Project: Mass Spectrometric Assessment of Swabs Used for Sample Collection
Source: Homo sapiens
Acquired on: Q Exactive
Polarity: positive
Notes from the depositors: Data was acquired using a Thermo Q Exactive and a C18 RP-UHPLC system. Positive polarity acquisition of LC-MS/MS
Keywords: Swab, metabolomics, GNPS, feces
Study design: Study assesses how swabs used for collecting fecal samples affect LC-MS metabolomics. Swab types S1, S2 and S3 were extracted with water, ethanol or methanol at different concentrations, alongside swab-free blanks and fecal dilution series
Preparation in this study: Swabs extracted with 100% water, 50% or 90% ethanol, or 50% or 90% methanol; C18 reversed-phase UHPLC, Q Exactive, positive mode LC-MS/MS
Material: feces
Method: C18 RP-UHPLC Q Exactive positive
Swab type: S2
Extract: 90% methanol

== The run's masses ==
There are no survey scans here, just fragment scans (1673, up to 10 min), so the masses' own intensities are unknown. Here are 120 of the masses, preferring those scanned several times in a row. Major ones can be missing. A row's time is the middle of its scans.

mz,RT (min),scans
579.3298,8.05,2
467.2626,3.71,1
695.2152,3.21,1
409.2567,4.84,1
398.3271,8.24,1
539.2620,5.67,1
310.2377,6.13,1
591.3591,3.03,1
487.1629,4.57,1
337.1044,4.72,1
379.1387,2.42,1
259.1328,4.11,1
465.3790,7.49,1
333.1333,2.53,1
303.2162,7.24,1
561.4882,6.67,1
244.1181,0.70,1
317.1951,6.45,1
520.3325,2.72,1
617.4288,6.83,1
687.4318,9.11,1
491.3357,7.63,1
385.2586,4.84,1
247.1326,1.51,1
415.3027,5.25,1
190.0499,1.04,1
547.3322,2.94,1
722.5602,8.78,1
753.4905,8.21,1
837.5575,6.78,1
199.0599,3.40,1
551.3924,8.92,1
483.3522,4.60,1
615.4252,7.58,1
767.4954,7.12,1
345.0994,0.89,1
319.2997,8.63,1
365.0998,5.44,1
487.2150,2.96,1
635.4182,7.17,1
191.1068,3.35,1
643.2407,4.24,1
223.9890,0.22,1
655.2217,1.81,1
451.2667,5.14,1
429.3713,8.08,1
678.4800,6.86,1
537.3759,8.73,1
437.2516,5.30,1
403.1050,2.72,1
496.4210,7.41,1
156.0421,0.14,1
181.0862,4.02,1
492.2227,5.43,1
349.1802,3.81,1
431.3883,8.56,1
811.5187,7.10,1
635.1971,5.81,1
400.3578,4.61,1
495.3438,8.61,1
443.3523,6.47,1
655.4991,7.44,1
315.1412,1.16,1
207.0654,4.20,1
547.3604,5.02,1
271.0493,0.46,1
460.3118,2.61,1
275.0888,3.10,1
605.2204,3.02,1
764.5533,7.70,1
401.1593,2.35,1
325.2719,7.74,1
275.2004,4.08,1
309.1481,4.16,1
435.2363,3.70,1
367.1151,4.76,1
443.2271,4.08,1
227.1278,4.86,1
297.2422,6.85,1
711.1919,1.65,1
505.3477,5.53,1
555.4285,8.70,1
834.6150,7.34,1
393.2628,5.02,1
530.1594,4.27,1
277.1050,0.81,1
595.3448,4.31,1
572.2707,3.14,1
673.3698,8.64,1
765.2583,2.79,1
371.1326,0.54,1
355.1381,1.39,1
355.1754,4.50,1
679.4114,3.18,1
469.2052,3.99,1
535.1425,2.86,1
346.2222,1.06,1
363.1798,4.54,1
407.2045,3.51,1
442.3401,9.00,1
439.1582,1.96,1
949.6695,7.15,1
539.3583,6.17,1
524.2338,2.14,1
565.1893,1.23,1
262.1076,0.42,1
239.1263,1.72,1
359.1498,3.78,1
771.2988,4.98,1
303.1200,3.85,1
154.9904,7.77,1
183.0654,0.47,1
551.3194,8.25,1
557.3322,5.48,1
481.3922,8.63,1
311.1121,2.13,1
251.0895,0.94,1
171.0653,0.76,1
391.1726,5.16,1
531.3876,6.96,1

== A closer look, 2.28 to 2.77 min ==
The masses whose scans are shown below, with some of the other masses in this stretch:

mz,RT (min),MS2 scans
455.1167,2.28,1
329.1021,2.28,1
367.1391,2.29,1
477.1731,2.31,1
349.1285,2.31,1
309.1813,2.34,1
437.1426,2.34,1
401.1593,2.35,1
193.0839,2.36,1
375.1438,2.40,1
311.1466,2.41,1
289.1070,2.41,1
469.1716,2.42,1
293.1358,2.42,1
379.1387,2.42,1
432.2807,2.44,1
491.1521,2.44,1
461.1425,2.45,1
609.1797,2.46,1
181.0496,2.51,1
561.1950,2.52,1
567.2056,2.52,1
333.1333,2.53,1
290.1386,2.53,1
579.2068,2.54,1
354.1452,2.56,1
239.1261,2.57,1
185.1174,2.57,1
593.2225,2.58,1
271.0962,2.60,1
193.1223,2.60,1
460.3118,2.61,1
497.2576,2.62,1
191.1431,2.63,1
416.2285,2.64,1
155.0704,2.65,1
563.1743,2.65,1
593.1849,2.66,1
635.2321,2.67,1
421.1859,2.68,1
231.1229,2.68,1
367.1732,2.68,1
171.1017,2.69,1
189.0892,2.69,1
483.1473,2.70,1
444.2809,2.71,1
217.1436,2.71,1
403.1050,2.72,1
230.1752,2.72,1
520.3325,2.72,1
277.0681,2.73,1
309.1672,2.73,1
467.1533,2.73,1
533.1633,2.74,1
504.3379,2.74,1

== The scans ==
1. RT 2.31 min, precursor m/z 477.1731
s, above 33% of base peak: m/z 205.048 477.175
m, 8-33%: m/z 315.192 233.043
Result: Best ion formula, uncertain: C22H30NaO10+.
Fragment ions: 477.175 = precursor; 233.043 = C10H10NaO5+; 205.048 = C9H10NaO4+

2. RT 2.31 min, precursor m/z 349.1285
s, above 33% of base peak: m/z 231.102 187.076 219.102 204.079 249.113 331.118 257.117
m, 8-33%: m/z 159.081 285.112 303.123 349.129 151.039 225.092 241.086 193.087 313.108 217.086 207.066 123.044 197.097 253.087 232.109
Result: The ion is C18H21O7+.
Fragment ions: 349.129 = precursor; 331.118 = C18H19O6+ loss of H2O; 313.108 = C18H17O5+ loss of 2 H2O; 303.123 = C17H19O5+ loss of CH2O2; 285.112 = C17H17O4+ loss of CH2O2 + H2O; 257.117 = C16H17O3+ loss of C2H4O4; 253.087 = C16H13O3+; 249.113 = C14H17O4+; 241.086 = C15H13O3+; 231.102 = C14H15O3+; 225.092 = C15H13O2+; 219.102 = C13H15O3+; 217.086 = C13H13O3+; 207.066 = C11H11O4+; 204.079 = C12H12O3+•; 197.097 = C14H13O+; 193.087 = C11H13O3+; 187.076 = C12H11O2+; 159.081 = C11H11O+; 151.039 = C8H7O3+; 123.044 = C7H7O2+

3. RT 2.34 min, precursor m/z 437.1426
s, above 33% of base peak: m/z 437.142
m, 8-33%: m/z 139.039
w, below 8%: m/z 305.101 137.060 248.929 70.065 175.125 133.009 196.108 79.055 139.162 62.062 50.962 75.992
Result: Neutral losses: C5H8O4 to 305.101. By mass alone: 139.039 C7H7O3+, 79.055 C6H7+, 70.065 C4H8N+. No confident formula. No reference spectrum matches.

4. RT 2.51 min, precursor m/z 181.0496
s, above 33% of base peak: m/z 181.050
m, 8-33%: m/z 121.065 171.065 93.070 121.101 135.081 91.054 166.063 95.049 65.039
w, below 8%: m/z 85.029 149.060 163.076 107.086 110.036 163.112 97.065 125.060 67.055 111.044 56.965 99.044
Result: The ion is C9H9O4+. May be an in-source fragment.
Fragment ions: 181.050 = precursor; 125.060 = C7H9O2+ loss of C2O2; 111.044 = C6H7O2+ loss of C3H2O2; 110.036 = C6H6O2+•; 99.044 = C5H7O2+ loss of C4H2O2; 97.065 = C6H9O+ loss of C3O3; 95.049 = C6H7O+ loss of C3H2O3; 93.070 = C7H9+ loss of C2O4; 91.054 = C7H7+ loss of C2H2O4; 85.029 = C4H5O2+ loss of C5H4O2; 67.055 = C5H7+; 65.039 = C5H5+

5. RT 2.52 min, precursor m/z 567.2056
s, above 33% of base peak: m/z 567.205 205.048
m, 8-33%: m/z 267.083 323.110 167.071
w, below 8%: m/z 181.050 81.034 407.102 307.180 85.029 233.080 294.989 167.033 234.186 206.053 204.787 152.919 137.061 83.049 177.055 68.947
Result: By mass alone: 85.029 C4H5O2+, 81.034 C5H5O+. No confident formula. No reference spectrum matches.

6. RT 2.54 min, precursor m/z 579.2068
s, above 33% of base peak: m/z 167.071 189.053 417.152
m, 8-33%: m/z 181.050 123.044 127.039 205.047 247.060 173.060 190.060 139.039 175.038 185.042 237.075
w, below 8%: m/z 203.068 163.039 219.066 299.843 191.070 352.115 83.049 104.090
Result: The ion is C28H35O13+. Class: Lignan glycosides. This scan alone may not settle the call.
Fragment ions: 247.060 = C13H11O5+; 219.066 = C12H11O4+; 191.070 = C11H11O3+; 181.050 = C9H9O4+; 173.060 = C11H9O2+; 167.071 = C9H11O3+; 163.039 = C9H7O3+; 139.039 = C7H7O3+; 127.039 = C6H7O3+; 123.044 = C7H7O2+; 83.049 = C5H7O+
Candidates for C28H36O14 [M+H-H2O]+, with the chance of each: COc1cc(C2OCC3(OC4OC(CO)C(O)C(O)C4O)C(c4cc(OC)c(O)c(OC)c4)OCC23)cc(OC)c1O, p=0.12; none of these, p=0.88

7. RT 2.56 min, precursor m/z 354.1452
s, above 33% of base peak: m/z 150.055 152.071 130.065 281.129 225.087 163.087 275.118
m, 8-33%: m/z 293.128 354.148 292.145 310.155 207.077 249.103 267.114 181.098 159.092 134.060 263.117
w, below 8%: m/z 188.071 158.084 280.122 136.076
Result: C19H20N3O4+; most likely C19H19N3O4 as [M+H]+. No structure assigned.
Fragment ions: 354.148 = precursor; 310.155 = C18H20N3O2+ loss of CO2; 293.128 = C18H17N2O2+ loss of CH3NO2; 292.145 = C18H18N3O+ loss of CH2O3; 281.129 = C17H17N2O2+ loss of C2H3NO2; 275.118 = C18H15N2O+ loss of CH5NO3; 267.114 = C16H15N2O2+ loss of C3H5NO2; 263.117 = C17H15N2O+ loss of C2H5NO3; 249.103 = C16H13N2O+; 225.087 = C10H13N2O4+; 207.077 = C10H11N2O3+; 188.071 = C11H10NO2+; 181.098 = C9H13N2O2+; 163.087 = C9H11N2O+; 159.092 = C10H11N2+; 152.071 = C8H10NO2+; 150.055 = C8H8NO2+; 136.076 = C8H10NO+; 134.060 = C8H8NO+; 130.065 = C9H8N+
Candidates for C19H19N3O4 [M+H]+, with the chance of each: Cc1ncc(CO)c(C2NC(C(=O)O)Cc3c2[nH]c2ccccc32)c1O, p=0.46; Cc1ncc(CO)c(C=NC(Cc2c[nH]c3ccccc23)C(=O)O)c1O, p=0.09; O=C(O)C1=CC(=CC=NC(Cc2c[nH]c3ccccc23)C(=O)O)CCN1, p=0.03; none of these, p=0.42

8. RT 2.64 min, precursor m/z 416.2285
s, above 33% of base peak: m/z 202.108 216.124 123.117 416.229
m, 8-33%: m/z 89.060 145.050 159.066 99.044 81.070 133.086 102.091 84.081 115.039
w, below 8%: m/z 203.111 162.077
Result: C20H34NO8+; most likely C20H33NO8 as [M+H]+. No structure assigned.
Fragment ions: 416.229 = precursor; 216.124 = C10H18NO4+; 202.108 = C9H16NO4+; 162.077 = C6H12NO4+; 159.066 = C7H11O4+; 145.050 = C6H9O4+; 133.086 = C6H13O3+; 123.117 = C9H15+; 115.039 = C5H7O3+; 102.091 = C5H12NO+; 99.044 = C5H7O2+; 89.060 = C4H9O2+; 84.081 = C5H10N+; 81.070 = C6H9+

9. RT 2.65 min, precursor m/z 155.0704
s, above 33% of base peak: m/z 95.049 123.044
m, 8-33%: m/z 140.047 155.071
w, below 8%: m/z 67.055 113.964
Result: The ion is C8H11O3+. May be an in-source fragment.
Fragment ions: 155.071 = precursor; 140.047 = C7H8O3+•; 123.044 = C7H7O2+ loss of CH4O; 95.049 = C6H7O+ loss of C2H4O2; 67.055 = C5H7+ loss of C3H4O3

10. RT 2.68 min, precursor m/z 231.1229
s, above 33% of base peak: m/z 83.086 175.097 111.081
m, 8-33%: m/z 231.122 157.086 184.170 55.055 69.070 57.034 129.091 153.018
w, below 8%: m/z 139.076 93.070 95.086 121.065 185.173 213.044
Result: The ion is C11H19O5+.
Fragment ions: 231.122 = precursor; 175.097 = C8H15O4+ loss of C3H4O; 157.086 = C8H13O3+ loss of C3H6O2; 139.076 = C8H11O2+ loss of C3H8O3; 129.091 = C7H13O2+; 121.065 = C8H9O+; 111.081 = C7H11O+; 95.086 = C7H11+; 93.070 = C7H9+; 83.086 = C6H11+; 69.070 = C5H9+; 57.034 = C3H5O+; 55.055 = C4H7+
Candidates for C11H18O5 [M+H]+, with the chance of each: 8-(oxiran-2-ylmethoxy)-8-oxooctanoic acid, O=C(O)CCCCCCC(=O)OCC1CO1, p=0.24; O=C1CCCCCCC(=O)OC(CO)CO1 (in silico), p=0.03; none of these, p=0.73

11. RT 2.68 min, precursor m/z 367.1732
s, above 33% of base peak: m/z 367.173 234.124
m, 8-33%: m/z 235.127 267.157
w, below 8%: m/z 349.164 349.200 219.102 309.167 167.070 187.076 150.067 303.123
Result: Best ion formula, uncertain: C17H28NaO7+. This scan alone may not settle the call.

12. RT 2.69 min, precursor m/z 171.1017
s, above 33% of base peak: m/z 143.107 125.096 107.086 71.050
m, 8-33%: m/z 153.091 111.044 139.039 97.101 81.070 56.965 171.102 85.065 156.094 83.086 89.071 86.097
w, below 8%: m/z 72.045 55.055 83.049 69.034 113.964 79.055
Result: The ion is C9H15O3+.
Fragment ions: 171.102 = precursor; 153.091 = C9H13O2+ loss of H2O; 143.107 = C8H15O2+ loss of CO; 125.096 = C8H13O+ loss of CH2O2; 111.044 = C6H7O2+ loss of C3H8O; 107.086 = C8H11+ loss of CH2O2 + H2O; 97.101 = C7H13+ loss of C2H2O3; 85.065 = C5H9O+ loss of C4H6O2; 83.086 = C6H11+ loss of C3H4O3; 83.049 = C5H7O+ loss of C4H8O2; 81.070 = C6H9+ loss of C3H6O3; 79.055 = C6H7+ loss of C3H8O3; 71.050 = C4H7O+; 69.034 = C4H5O+; 55.055 = C4H7+

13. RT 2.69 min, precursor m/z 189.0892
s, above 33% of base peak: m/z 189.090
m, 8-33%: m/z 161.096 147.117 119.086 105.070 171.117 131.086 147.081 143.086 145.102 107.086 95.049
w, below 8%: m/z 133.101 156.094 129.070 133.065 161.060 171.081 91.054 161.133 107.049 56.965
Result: The ion is C10H14NaO2+. This ion alone may not settle the call.

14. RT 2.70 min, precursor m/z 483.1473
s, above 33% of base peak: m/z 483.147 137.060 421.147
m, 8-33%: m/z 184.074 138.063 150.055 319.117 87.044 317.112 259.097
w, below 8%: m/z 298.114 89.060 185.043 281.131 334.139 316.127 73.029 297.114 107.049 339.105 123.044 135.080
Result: By mass alone: 123.044 C7H7O2+, 107.049 C7H7O+, 89.060 C4H9O2+, 87.044 C4H7O2+, 73.029 C3H5O2+. No confident formula. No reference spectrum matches.

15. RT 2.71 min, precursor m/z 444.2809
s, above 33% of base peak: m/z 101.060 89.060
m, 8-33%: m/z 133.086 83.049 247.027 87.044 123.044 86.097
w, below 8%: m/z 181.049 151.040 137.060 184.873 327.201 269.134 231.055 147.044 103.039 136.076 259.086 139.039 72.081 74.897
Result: C19H42NO10+; most likely C19H38O10 as [M+NH4]+. No structure assigned.
Fragment ions: 327.201 = C14H31O8+; 181.049 = C9H9O4+; 151.040 = C8H7O3+; 147.044 = C9H7O2+; 139.039 = C7H7O3+; 137.060 = C8H9O2+; 133.086 = C6H13O3+; 123.044 = C7H7O2+; 103.039 = C4H7O3+; 101.060 = C5H9O2+; 89.060 = C4H9O2+; 87.044 = C4H7O2+; 83.049 = C5H7O+

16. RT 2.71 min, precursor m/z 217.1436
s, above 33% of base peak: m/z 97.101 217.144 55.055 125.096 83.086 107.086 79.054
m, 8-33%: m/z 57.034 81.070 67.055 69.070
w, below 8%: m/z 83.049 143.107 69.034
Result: A weak lead: MG 8:0;O, C11H22O5, [M+H-H2O]+.
Fragment ions: 217.144 = precursor; 143.107 = C8H15O2+ loss of C3H6O2; 125.096 = C8H13O+ loss of C3H8O3; 107.086 = C8H11+; 97.101 = C7H13+; 83.086 = C6H11+; 83.049 = C5H7O+; 81.070 = C6H9+; 79.054 = C6H7+; 69.070 = C5H9+; 69.034 = C4H5O+; 67.055 = C5H7+; 57.034 = C3H5O+; 55.055 = C4H7+

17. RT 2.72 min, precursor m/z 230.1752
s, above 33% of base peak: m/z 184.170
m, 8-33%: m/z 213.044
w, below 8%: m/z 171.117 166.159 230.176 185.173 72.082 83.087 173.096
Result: C12H24NO3+; most likely C12H23NO3 as [M+H]+. No structure assigned. Class: Carboxylic acids and derivatives.
Fragment ions: 230.176 = precursor; 184.170 = C11H22NO+ loss of CH2O2; 166.159 = C11H20N+ loss of CH2O2 + H2O

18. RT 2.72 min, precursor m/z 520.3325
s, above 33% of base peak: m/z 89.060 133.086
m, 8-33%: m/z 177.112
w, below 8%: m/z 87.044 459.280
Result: Level 2: undecaethylene glycol | C22H46O12 | [M+NH4]+ | OCCOCCOCCOCCOCCOCCOCCOCCOCCOCCOCCO.
Fragment ions: 177.112 = C8H17O4+ from *CCOCCOCCOCCO; 133.086 = C6H13O3+ from *CCOCCOCCO; 89.060 = C4H9O2+ from *CCOCCO; 87.044 = C4H7O2+

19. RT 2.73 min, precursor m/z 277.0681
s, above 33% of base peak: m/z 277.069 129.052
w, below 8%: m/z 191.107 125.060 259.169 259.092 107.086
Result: C12H14NaO6+; most likely C12H14O6 as [M+Na]+. No structure assigned.
Fragment ions: 277.069 = precursor; 129.052 = C4H10NaO3+; 125.060 = C7H9O2+; 107.086 = C8H11+

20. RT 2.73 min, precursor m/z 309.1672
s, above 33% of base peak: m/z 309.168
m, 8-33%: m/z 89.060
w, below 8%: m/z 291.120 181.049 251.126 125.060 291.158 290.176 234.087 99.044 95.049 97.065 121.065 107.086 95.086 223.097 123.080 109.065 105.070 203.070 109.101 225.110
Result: C15H26NaO5+; most likely C15H26O5 as [M+Na]+. No structure assigned. This scan alone may not settle the call.
Fragment ions: 309.168 = precursor; 291.158 = C15H24NaO4+ loss of H2O; 251.126 = C12H20NaO4+ loss of C3H6O; 225.110 = C10H18NaO4+ loss of C5H8O; 125.060 = C7H9O2+; 123.080 = C8H11O+; 121.065 = C8H9O+; 109.101 = C8H13+; 109.065 = C7H9O+; 107.086 = C8H11+; 105.070 = C8H9+; 99.044 = C5H7O2+; 97.065 = C6H9O+; 95.086 = C7H11+; 95.049 = C6H7O+; 89.060 = C4H9O2+

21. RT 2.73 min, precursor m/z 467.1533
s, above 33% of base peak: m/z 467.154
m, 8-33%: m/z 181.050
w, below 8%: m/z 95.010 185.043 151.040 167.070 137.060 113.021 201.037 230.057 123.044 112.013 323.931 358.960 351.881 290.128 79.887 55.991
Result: Best ion formula, uncertain: C20H28NaO11+. This scan alone may not settle the call.
Fragment ions: 467.154 = precursor; 230.057 = C13H10O4+•; 201.037 = C6H10NaO6+; 185.043 = C6H10NaO5+; 181.050 = C9H9O4+; 167.070 = C9H11O3+; 151.040 = C8H7O3+; 137.060 = C8H9O2+; 123.044 = C7H7O2+; 113.021 = C3H6NaO3+; 95.010 = C3H4NaO2+

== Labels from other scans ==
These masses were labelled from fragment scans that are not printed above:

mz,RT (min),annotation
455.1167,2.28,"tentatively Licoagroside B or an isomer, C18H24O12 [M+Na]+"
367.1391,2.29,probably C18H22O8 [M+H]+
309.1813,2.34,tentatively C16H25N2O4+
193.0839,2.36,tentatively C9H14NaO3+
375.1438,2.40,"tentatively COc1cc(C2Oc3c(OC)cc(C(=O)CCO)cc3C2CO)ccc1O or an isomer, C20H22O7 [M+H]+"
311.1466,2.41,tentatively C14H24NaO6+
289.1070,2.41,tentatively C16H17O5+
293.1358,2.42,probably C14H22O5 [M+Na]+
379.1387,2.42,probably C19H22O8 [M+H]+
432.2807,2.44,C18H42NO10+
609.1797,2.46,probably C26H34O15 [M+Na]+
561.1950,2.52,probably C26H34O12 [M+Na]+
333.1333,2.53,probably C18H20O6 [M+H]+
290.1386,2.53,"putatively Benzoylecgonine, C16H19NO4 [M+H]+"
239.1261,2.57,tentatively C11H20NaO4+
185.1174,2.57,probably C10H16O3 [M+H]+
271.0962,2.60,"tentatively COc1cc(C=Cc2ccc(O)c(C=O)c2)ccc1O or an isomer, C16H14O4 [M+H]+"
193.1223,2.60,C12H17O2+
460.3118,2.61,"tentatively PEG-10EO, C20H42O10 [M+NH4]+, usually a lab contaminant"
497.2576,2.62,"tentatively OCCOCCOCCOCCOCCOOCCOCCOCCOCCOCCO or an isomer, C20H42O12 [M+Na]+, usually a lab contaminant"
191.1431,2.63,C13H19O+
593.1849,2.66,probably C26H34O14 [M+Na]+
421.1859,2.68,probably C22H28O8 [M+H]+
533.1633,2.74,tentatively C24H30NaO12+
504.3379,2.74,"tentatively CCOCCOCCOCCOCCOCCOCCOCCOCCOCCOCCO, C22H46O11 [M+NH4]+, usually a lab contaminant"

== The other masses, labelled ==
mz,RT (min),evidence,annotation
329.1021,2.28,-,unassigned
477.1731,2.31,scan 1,tentatively C22H30NaO10+
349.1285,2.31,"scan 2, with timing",probably [M+H-H2O]+ of the molecule that gives 367.1391 (C18H22O8)
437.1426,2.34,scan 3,unassigned
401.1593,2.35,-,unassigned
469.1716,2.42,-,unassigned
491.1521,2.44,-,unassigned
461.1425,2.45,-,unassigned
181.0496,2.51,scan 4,C9H9O4+
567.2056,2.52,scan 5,unassigned
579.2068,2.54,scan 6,probably C28H35O13+
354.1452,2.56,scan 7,probably C19H19N3O4 [M+H]+
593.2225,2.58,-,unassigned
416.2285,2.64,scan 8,probably C20H33NO8 [M+H]+
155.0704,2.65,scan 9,C8H11O3+
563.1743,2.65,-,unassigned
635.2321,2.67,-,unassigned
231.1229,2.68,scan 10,C11H19O5+
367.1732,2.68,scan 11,tentatively C17H28NaO7+
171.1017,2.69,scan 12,C9H15O3+
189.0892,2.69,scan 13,probably C10H14NaO2+
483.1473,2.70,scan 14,unassigned
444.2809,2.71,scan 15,probably C19H38O10 [M+NH4]+
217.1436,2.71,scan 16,"tentatively MG 8:0;O, C11H22O5 [M+H-H2O]+"
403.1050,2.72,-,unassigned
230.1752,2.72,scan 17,probably C12H23NO3 [M+H]+
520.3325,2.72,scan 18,"putatively undecaethylene glycol, C22H46O12 [M+NH4]+, usually a lab contaminant"
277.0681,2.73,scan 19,probably C12H14O6 [M+Na]+
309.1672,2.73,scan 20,probably C15H26O5 [M+Na]+
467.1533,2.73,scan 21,tentatively C20H28NaO11+

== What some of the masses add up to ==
- At 2.29 min, 2 masses probably come from one molecule, C18H22O8: 367.1391 [M+H]+ and 349.1285 [M+H-H2O]+.